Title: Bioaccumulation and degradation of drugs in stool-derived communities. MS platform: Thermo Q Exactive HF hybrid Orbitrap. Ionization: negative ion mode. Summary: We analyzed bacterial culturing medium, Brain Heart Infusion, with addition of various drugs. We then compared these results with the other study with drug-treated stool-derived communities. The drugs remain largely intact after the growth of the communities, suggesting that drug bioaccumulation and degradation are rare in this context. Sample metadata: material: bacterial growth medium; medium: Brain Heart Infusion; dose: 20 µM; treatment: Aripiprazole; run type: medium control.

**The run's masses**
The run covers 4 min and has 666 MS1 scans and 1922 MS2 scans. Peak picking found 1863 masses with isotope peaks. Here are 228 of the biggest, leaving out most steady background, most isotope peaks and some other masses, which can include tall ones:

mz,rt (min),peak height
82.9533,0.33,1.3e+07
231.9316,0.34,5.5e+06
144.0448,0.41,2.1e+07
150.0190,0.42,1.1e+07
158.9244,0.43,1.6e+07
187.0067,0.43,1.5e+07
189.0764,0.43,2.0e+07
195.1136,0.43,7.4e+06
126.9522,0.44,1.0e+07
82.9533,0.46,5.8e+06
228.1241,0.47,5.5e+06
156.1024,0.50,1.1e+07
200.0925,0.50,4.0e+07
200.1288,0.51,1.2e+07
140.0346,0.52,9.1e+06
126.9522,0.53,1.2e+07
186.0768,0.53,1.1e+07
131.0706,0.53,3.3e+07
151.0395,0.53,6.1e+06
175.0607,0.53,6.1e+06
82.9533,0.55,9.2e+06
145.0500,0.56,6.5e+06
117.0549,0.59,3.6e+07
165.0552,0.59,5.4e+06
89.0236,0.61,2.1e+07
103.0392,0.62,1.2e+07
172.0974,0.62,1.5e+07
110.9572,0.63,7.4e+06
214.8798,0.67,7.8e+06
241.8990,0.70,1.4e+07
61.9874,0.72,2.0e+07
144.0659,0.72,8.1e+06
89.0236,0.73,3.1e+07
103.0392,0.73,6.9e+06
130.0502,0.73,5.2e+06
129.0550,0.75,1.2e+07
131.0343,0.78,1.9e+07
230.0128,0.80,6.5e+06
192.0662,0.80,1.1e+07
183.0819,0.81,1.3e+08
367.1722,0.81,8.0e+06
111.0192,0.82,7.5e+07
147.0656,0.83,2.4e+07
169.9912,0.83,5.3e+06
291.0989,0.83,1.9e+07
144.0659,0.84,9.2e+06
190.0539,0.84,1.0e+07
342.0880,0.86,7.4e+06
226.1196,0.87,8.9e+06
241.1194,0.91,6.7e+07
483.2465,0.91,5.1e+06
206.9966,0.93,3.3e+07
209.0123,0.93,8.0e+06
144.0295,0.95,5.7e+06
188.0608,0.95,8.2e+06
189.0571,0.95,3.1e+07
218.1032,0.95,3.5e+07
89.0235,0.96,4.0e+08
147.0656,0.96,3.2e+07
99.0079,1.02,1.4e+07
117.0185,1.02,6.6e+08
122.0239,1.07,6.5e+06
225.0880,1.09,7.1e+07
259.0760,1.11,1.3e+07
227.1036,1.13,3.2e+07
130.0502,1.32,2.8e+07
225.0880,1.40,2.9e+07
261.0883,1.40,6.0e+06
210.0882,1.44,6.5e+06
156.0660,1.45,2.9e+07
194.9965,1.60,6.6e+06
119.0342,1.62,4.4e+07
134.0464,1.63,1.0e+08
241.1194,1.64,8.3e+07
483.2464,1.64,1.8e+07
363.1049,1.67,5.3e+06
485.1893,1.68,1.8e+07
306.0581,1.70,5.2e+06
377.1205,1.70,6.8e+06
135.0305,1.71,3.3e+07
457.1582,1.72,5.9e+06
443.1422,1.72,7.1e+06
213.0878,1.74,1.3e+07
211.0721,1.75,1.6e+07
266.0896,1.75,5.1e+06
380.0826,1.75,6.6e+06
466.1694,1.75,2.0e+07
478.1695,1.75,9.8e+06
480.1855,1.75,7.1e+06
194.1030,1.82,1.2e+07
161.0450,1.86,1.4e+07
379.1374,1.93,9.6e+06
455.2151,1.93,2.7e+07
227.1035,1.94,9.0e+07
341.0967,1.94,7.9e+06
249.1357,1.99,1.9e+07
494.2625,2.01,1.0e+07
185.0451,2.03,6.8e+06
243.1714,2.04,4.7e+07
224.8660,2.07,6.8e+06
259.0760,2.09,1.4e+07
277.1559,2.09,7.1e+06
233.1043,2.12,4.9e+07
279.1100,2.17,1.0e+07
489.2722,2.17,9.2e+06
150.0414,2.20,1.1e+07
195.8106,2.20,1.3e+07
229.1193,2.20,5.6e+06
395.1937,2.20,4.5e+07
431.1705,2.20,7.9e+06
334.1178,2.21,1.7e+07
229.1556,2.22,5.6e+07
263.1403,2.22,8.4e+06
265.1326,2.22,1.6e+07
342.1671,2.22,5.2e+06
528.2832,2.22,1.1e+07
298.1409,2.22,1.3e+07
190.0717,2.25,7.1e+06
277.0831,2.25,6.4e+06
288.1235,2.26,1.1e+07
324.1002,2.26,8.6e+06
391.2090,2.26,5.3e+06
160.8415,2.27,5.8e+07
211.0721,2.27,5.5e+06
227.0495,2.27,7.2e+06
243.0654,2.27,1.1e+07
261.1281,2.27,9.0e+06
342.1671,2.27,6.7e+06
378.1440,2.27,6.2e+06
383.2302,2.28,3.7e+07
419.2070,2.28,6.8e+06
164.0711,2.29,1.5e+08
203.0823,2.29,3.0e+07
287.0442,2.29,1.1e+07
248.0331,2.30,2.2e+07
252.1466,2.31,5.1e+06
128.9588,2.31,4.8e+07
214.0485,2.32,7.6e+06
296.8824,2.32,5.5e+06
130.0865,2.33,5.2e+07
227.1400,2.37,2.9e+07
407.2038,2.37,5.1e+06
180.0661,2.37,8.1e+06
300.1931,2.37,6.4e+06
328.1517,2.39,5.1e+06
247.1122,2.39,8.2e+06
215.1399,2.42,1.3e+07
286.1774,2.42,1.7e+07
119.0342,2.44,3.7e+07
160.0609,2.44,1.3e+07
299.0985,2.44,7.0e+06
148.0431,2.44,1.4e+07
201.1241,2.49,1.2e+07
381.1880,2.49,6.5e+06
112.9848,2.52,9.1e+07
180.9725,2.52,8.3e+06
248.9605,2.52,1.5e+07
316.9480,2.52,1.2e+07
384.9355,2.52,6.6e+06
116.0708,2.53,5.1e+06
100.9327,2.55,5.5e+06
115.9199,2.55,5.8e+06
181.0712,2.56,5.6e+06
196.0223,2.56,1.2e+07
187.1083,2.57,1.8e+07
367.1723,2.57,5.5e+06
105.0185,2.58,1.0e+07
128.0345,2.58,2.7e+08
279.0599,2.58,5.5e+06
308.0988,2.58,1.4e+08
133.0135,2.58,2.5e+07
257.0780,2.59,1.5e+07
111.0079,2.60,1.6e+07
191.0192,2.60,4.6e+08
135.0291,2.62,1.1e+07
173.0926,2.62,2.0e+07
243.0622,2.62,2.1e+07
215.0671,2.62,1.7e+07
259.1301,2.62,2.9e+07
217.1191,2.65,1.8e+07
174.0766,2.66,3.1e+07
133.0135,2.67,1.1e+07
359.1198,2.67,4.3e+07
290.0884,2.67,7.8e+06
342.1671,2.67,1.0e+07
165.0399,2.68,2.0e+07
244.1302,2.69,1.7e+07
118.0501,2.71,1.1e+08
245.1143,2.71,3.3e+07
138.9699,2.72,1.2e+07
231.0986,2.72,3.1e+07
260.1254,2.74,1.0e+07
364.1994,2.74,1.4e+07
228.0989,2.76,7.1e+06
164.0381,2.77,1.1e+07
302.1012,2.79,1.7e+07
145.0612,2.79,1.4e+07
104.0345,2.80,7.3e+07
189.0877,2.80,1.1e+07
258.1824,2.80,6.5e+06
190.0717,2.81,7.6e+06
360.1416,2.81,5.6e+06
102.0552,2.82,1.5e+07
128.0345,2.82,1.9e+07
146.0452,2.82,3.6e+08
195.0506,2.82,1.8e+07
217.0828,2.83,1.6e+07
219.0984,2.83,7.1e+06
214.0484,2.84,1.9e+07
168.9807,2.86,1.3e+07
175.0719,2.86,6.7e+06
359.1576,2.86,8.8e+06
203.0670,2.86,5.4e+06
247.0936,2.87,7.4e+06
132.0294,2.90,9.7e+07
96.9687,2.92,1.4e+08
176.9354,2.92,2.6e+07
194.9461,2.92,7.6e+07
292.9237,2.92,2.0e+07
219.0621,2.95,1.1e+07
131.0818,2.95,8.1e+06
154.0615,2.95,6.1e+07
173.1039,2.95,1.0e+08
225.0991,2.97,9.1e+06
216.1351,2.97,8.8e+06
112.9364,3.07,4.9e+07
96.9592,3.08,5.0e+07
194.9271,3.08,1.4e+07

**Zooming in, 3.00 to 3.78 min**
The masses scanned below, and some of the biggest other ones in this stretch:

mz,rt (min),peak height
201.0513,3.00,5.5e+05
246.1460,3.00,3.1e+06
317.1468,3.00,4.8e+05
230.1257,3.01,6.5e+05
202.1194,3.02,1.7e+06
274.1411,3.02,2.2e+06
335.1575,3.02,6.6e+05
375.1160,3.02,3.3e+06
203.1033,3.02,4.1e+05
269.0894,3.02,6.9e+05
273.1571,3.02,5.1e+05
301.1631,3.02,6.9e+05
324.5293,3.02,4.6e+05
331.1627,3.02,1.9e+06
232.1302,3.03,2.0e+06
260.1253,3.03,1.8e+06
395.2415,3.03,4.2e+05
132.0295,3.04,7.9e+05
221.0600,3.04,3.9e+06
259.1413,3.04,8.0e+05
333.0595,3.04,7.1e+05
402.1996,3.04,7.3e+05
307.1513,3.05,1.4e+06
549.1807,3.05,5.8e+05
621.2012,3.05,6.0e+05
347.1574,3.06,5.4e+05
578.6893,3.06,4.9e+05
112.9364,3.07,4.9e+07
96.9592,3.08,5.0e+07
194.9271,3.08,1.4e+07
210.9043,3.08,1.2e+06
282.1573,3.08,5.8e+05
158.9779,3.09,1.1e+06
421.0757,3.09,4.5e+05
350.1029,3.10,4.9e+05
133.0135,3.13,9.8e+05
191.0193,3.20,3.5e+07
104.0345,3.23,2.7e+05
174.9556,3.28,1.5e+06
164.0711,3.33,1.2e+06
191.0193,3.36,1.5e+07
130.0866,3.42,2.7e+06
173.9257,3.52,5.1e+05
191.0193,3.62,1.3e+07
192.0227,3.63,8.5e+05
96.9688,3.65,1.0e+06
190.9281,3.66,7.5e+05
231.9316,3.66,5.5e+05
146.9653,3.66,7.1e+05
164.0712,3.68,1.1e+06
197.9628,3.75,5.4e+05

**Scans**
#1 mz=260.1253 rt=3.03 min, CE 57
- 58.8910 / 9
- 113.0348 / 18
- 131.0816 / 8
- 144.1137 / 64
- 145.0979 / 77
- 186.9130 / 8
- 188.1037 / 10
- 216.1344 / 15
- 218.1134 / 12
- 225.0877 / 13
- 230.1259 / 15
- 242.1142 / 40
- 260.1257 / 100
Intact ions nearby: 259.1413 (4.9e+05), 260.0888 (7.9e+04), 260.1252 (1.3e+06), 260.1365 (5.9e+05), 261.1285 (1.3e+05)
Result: Ion C10H18N3O5-, likely [M-H]- of C10H19N3O5; structure open. Confidence 0.97. Likely class: Carboxylic acids and derivatives.
Assigned peaks:
113.0348 C4H5N2O2-
131.0816 C5H11N2O2-
144.1137 C6H14N3O-
145.0979 C6H13N2O2-
188.1037 C7H14N3O3-
216.1344 C9H18N3O3-
218.1134 C8H16N3O4-
225.0877 C10H13N2O4-
242.1142 C10H16N3O4-
260.1257 precursor

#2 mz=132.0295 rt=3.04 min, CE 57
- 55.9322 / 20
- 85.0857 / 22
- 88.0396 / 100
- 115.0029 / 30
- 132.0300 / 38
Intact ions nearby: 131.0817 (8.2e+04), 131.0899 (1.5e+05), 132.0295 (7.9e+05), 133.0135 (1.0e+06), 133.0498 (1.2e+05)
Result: The ion is C4H6NO4-. Confidence 0.97. Likely class: Carboxylic acids and derivatives. May be an in-source fragment.
Assigned peaks:
88.0396 C3H6NO2-
115.0029 C4H3O4-
132.0300 precursor

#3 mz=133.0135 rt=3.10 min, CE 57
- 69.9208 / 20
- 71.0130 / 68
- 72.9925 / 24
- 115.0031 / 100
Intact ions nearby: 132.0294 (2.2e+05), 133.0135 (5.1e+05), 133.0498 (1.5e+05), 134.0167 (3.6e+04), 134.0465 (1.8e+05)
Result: The ion is C4H5O5-. Confidence 1.00.
Assigned peaks:
71.0130 C3H3O2-
72.9925 C2HO3-
115.0031 C4H3O4-

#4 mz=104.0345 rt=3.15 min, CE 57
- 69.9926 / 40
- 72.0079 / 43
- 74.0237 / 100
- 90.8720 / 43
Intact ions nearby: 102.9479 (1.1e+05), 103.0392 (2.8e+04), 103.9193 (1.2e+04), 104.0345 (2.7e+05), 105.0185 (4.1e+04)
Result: The ion is C3H6NO3-. Confidence 1.00.
Assigned peaks:
69.9926 C2NO2-
72.0079 C2H2NO2-
74.0237 C2H4NO2-

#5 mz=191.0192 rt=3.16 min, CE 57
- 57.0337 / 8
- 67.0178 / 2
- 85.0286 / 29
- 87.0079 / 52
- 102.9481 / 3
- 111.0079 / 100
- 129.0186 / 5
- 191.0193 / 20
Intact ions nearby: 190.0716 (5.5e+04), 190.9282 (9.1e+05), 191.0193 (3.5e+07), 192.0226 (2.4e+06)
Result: [M-H]-, C6H8O7, O=C(O)CC(O)(CC(=O)O)C(=O)O, Citric acid [level 2].
Assigned peaks:
57.0337 C3H5O-
85.0286 C4H5O2-
87.0079 C3H3O3-
111.0079 C5H3O3-
129.0186 C5H5O4-
191.0193 precursor

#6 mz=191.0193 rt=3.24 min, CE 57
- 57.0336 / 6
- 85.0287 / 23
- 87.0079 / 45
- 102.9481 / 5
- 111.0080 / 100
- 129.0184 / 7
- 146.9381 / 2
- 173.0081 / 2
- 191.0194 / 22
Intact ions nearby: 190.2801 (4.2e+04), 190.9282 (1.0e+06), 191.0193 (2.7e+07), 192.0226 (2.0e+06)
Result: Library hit: Citric acid; C6H8O7; [M-H]-; O=C(O)CC(O)(CC(=O)O)C(=O)O.
Assigned peaks:
57.0336 C3H5O-
85.0287 C4H5O2-
87.0079 C3H3O3-
111.0080 C5H3O3-
129.0184 C5H5O4-
173.0081 C6H5O6-
191.0194 precursor

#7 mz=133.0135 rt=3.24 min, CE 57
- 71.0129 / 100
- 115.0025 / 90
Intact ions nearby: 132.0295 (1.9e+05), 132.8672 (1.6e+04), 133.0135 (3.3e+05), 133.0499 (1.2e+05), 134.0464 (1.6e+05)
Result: The ion is C4H5O5-. Confidence 0.92.
Assigned peaks:
71.0129 C3H3O2-
115.0025 C4H3O4-

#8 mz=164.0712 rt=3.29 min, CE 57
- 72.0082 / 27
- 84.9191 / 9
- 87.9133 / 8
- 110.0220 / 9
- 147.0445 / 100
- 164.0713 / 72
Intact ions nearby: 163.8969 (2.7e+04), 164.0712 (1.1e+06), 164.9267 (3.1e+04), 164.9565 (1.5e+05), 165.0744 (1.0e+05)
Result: Ion C9H10NO2-, likely [M-H]- of C9H11NO2; structure open. Confidence 0.95.
Candidates for C9H11NO2 [M-H]-, with the chance of each:
Phenylalanine, NC(Cc1ccccc1)C(=O)O (0.41)
not listed (0.59)
Assigned peaks:
72.0082 C2H2NO2-
147.0445 C9H7O2-
164.0713 precursor

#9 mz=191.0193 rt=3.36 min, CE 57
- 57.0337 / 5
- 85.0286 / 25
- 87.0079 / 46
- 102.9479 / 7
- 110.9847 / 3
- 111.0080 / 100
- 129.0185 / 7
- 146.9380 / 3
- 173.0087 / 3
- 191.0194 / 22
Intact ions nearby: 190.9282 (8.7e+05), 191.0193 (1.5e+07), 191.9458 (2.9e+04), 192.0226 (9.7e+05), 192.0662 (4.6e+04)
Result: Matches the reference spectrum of Citric acid. Formula C6H8O7, ion [M-H]-, structure OC(=O)CC(O)(CC(=O)O)C(=O)O.
Assigned peaks:
57.0337 C3H5O-
85.0286 C4H5O2-
87.0079 C3H3O3-
111.0080 C5H3O3-
129.0185 C5H5O4-
173.0087 C6H5O6-
191.0194 precursor

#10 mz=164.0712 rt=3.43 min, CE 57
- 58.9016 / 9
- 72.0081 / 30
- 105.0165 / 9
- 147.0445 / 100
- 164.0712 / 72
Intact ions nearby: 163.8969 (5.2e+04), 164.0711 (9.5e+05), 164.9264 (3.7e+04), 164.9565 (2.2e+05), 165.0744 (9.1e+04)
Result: Ion C9H10NO2-, likely [M-H]- of C9H11NO2; structure open. Confidence 0.95.
Candidates for C9H11NO2 [M-H]-, with the chance of each:
Phenylalanine, NC(Cc1ccccc1)C(=O)O (0.36)
not listed (0.64)
Assigned peaks:
72.0081 C2H2NO2-
147.0445 C9H7O2-
164.0712 precursor

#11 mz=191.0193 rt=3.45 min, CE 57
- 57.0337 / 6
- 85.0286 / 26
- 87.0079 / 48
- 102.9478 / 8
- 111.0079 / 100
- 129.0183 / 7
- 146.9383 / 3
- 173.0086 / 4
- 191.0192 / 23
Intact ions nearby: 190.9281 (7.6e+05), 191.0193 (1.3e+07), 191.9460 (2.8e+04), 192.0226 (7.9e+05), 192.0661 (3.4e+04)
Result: [M-H]- of Citric acid (C6H8O7); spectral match. O=C(O)CC(O)(CC(=O)O)C(=O)O Stereochemistry is not determined. Class: Organic acids and derivatives > Carboxylic acids and derivatives.
Assigned peaks:
57.0337 C3H5O-
85.0286 C4H5O2-
87.0079 C3H3O3-
111.0079 C5H3O3-
129.0183 C5H5O4-
173.0086 C6H5O6-
191.0192 precursor

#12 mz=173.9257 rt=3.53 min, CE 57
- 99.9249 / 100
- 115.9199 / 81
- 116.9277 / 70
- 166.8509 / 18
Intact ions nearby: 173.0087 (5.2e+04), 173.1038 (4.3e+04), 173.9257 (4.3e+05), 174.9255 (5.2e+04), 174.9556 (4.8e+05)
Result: Reads as metal adduct ion. Confidence 0.86.

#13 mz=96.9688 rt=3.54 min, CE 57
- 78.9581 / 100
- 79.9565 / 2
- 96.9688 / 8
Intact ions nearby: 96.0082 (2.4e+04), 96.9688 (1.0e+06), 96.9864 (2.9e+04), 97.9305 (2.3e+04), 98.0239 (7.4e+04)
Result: Best ion formula, uncertain: CH2ClO3-. This scan alone may not settle the call. Confidence 0.79.
Assigned peaks:
78.9581 CClO2-
96.9688 precursor

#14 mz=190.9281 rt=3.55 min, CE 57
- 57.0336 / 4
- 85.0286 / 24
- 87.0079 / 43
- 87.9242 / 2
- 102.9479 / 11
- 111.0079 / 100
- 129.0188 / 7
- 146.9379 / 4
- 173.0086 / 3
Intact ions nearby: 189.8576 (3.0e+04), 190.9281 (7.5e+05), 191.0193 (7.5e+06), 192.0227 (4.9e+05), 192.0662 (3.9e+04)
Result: Reads as inorganic or metal-containing ion. This scan alone may not settle the call. Confidence 0.78. The spectrum may be mixed.

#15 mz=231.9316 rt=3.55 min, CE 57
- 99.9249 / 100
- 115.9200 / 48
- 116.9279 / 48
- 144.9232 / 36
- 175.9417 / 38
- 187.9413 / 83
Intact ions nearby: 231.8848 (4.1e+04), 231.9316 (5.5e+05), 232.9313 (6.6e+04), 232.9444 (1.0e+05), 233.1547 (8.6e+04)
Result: Reads as inorganic or metal-containing ion. Confidence 0.80.

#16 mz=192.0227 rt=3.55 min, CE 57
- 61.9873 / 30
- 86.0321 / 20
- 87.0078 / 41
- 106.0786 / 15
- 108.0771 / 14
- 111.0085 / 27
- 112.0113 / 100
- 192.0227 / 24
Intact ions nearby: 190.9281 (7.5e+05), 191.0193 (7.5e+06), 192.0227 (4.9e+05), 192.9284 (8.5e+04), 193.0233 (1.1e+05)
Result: The ion is C6H7O7-. What was isolated is the M+1 isotope of that ion.

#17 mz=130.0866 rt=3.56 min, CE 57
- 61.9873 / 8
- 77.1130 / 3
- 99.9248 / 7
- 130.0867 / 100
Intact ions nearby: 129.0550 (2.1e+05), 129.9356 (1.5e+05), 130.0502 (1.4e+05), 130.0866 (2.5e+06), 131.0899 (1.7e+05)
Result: Best ion formula, uncertain: C6H12NO2-.

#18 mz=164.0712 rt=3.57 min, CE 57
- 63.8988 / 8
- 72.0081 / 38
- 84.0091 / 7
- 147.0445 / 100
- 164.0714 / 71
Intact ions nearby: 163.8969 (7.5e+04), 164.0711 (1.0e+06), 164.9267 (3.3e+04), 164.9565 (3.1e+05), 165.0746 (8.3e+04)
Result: [M-H]- of C9H11NO2; best candidate, uncertain: Phenylalanine, NC(Cc1ccccc1)C(=O)O. Confidence 0.58. Likely class: Carboxylic acids and derivatives.
Candidates for C9H11NO2 [M-H]-, with the chance of each:
Phenylalanine, NC(Cc1ccccc1)C(=O)O (0.58)
not listed (0.42)
Assigned peaks:
72.0081 C2H2NO2-
84.0091 C3H2NO2-
147.0445 C9H7O2-
164.0714 precursor

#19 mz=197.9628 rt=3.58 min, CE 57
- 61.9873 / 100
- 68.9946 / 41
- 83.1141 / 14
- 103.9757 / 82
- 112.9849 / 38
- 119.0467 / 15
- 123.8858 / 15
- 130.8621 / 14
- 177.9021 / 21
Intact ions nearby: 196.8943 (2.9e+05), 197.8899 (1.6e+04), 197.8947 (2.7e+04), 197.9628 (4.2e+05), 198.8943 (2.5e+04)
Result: Probably not a sample metabolite as such: salt cluster ion, C2NO5F3Na-. Confidence 0.97.

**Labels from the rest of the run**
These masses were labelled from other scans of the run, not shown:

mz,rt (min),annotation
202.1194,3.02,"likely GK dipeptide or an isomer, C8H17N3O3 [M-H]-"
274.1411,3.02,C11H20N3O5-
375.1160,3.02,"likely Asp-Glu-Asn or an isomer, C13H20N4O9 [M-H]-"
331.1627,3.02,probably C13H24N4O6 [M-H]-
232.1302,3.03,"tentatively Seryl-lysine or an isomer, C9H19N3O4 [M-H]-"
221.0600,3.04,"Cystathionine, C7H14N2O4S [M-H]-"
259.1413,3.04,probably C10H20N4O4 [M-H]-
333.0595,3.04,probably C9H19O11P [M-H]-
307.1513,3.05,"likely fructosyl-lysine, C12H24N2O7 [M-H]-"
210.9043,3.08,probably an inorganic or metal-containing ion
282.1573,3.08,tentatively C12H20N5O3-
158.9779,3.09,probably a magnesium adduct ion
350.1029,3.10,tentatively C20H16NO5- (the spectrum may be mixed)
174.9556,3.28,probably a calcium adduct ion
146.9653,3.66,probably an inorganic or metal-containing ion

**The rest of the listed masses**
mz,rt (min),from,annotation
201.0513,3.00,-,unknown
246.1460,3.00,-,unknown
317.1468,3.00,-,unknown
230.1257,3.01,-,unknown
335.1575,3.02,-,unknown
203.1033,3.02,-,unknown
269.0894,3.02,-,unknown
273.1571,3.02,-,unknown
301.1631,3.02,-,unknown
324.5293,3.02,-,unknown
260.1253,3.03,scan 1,probably C10H19N3O5 [M-H]-
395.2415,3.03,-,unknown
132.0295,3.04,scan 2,C4H6NO4-
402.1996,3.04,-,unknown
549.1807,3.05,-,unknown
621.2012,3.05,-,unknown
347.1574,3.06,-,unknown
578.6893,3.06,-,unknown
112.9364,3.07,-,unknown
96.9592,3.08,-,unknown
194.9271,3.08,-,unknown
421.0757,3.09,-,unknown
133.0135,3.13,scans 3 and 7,C4H5O5-
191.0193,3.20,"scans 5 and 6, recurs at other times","putatively Citric acid, C6H8O7 [M-H]- (perhaps background, or a peak's tail)"
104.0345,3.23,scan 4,C3H6NO3-
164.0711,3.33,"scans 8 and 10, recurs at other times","probably C9H11NO2 [M-H]- (perhaps background, or a peak's tail)"
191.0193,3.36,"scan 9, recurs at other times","putatively Citric acid, C6H8O7 [M-H]- (perhaps background, or a peak's tail)"
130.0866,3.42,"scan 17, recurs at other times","tentatively C6H12NO2- (perhaps background, or a peak's tail)"
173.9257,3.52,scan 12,probably a metal adduct ion
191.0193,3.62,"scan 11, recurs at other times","putatively Citric acid, C6H8O7 [M-H]- (perhaps background, or a peak's tail)"
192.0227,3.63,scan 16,perhaps an isotope peak of C6H7O7-
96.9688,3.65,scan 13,tentatively CH2ClO3-
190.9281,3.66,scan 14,probably an inorganic or metal-containing ion
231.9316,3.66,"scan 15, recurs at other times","probably an inorganic or metal-containing ion (perhaps background, or a peak's tail)"
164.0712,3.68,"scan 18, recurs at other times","tentatively Phenylalanine, C9H11NO2 [M-H]- (perhaps background, or a peak's tail)"
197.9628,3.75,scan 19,probably a salt cluster ion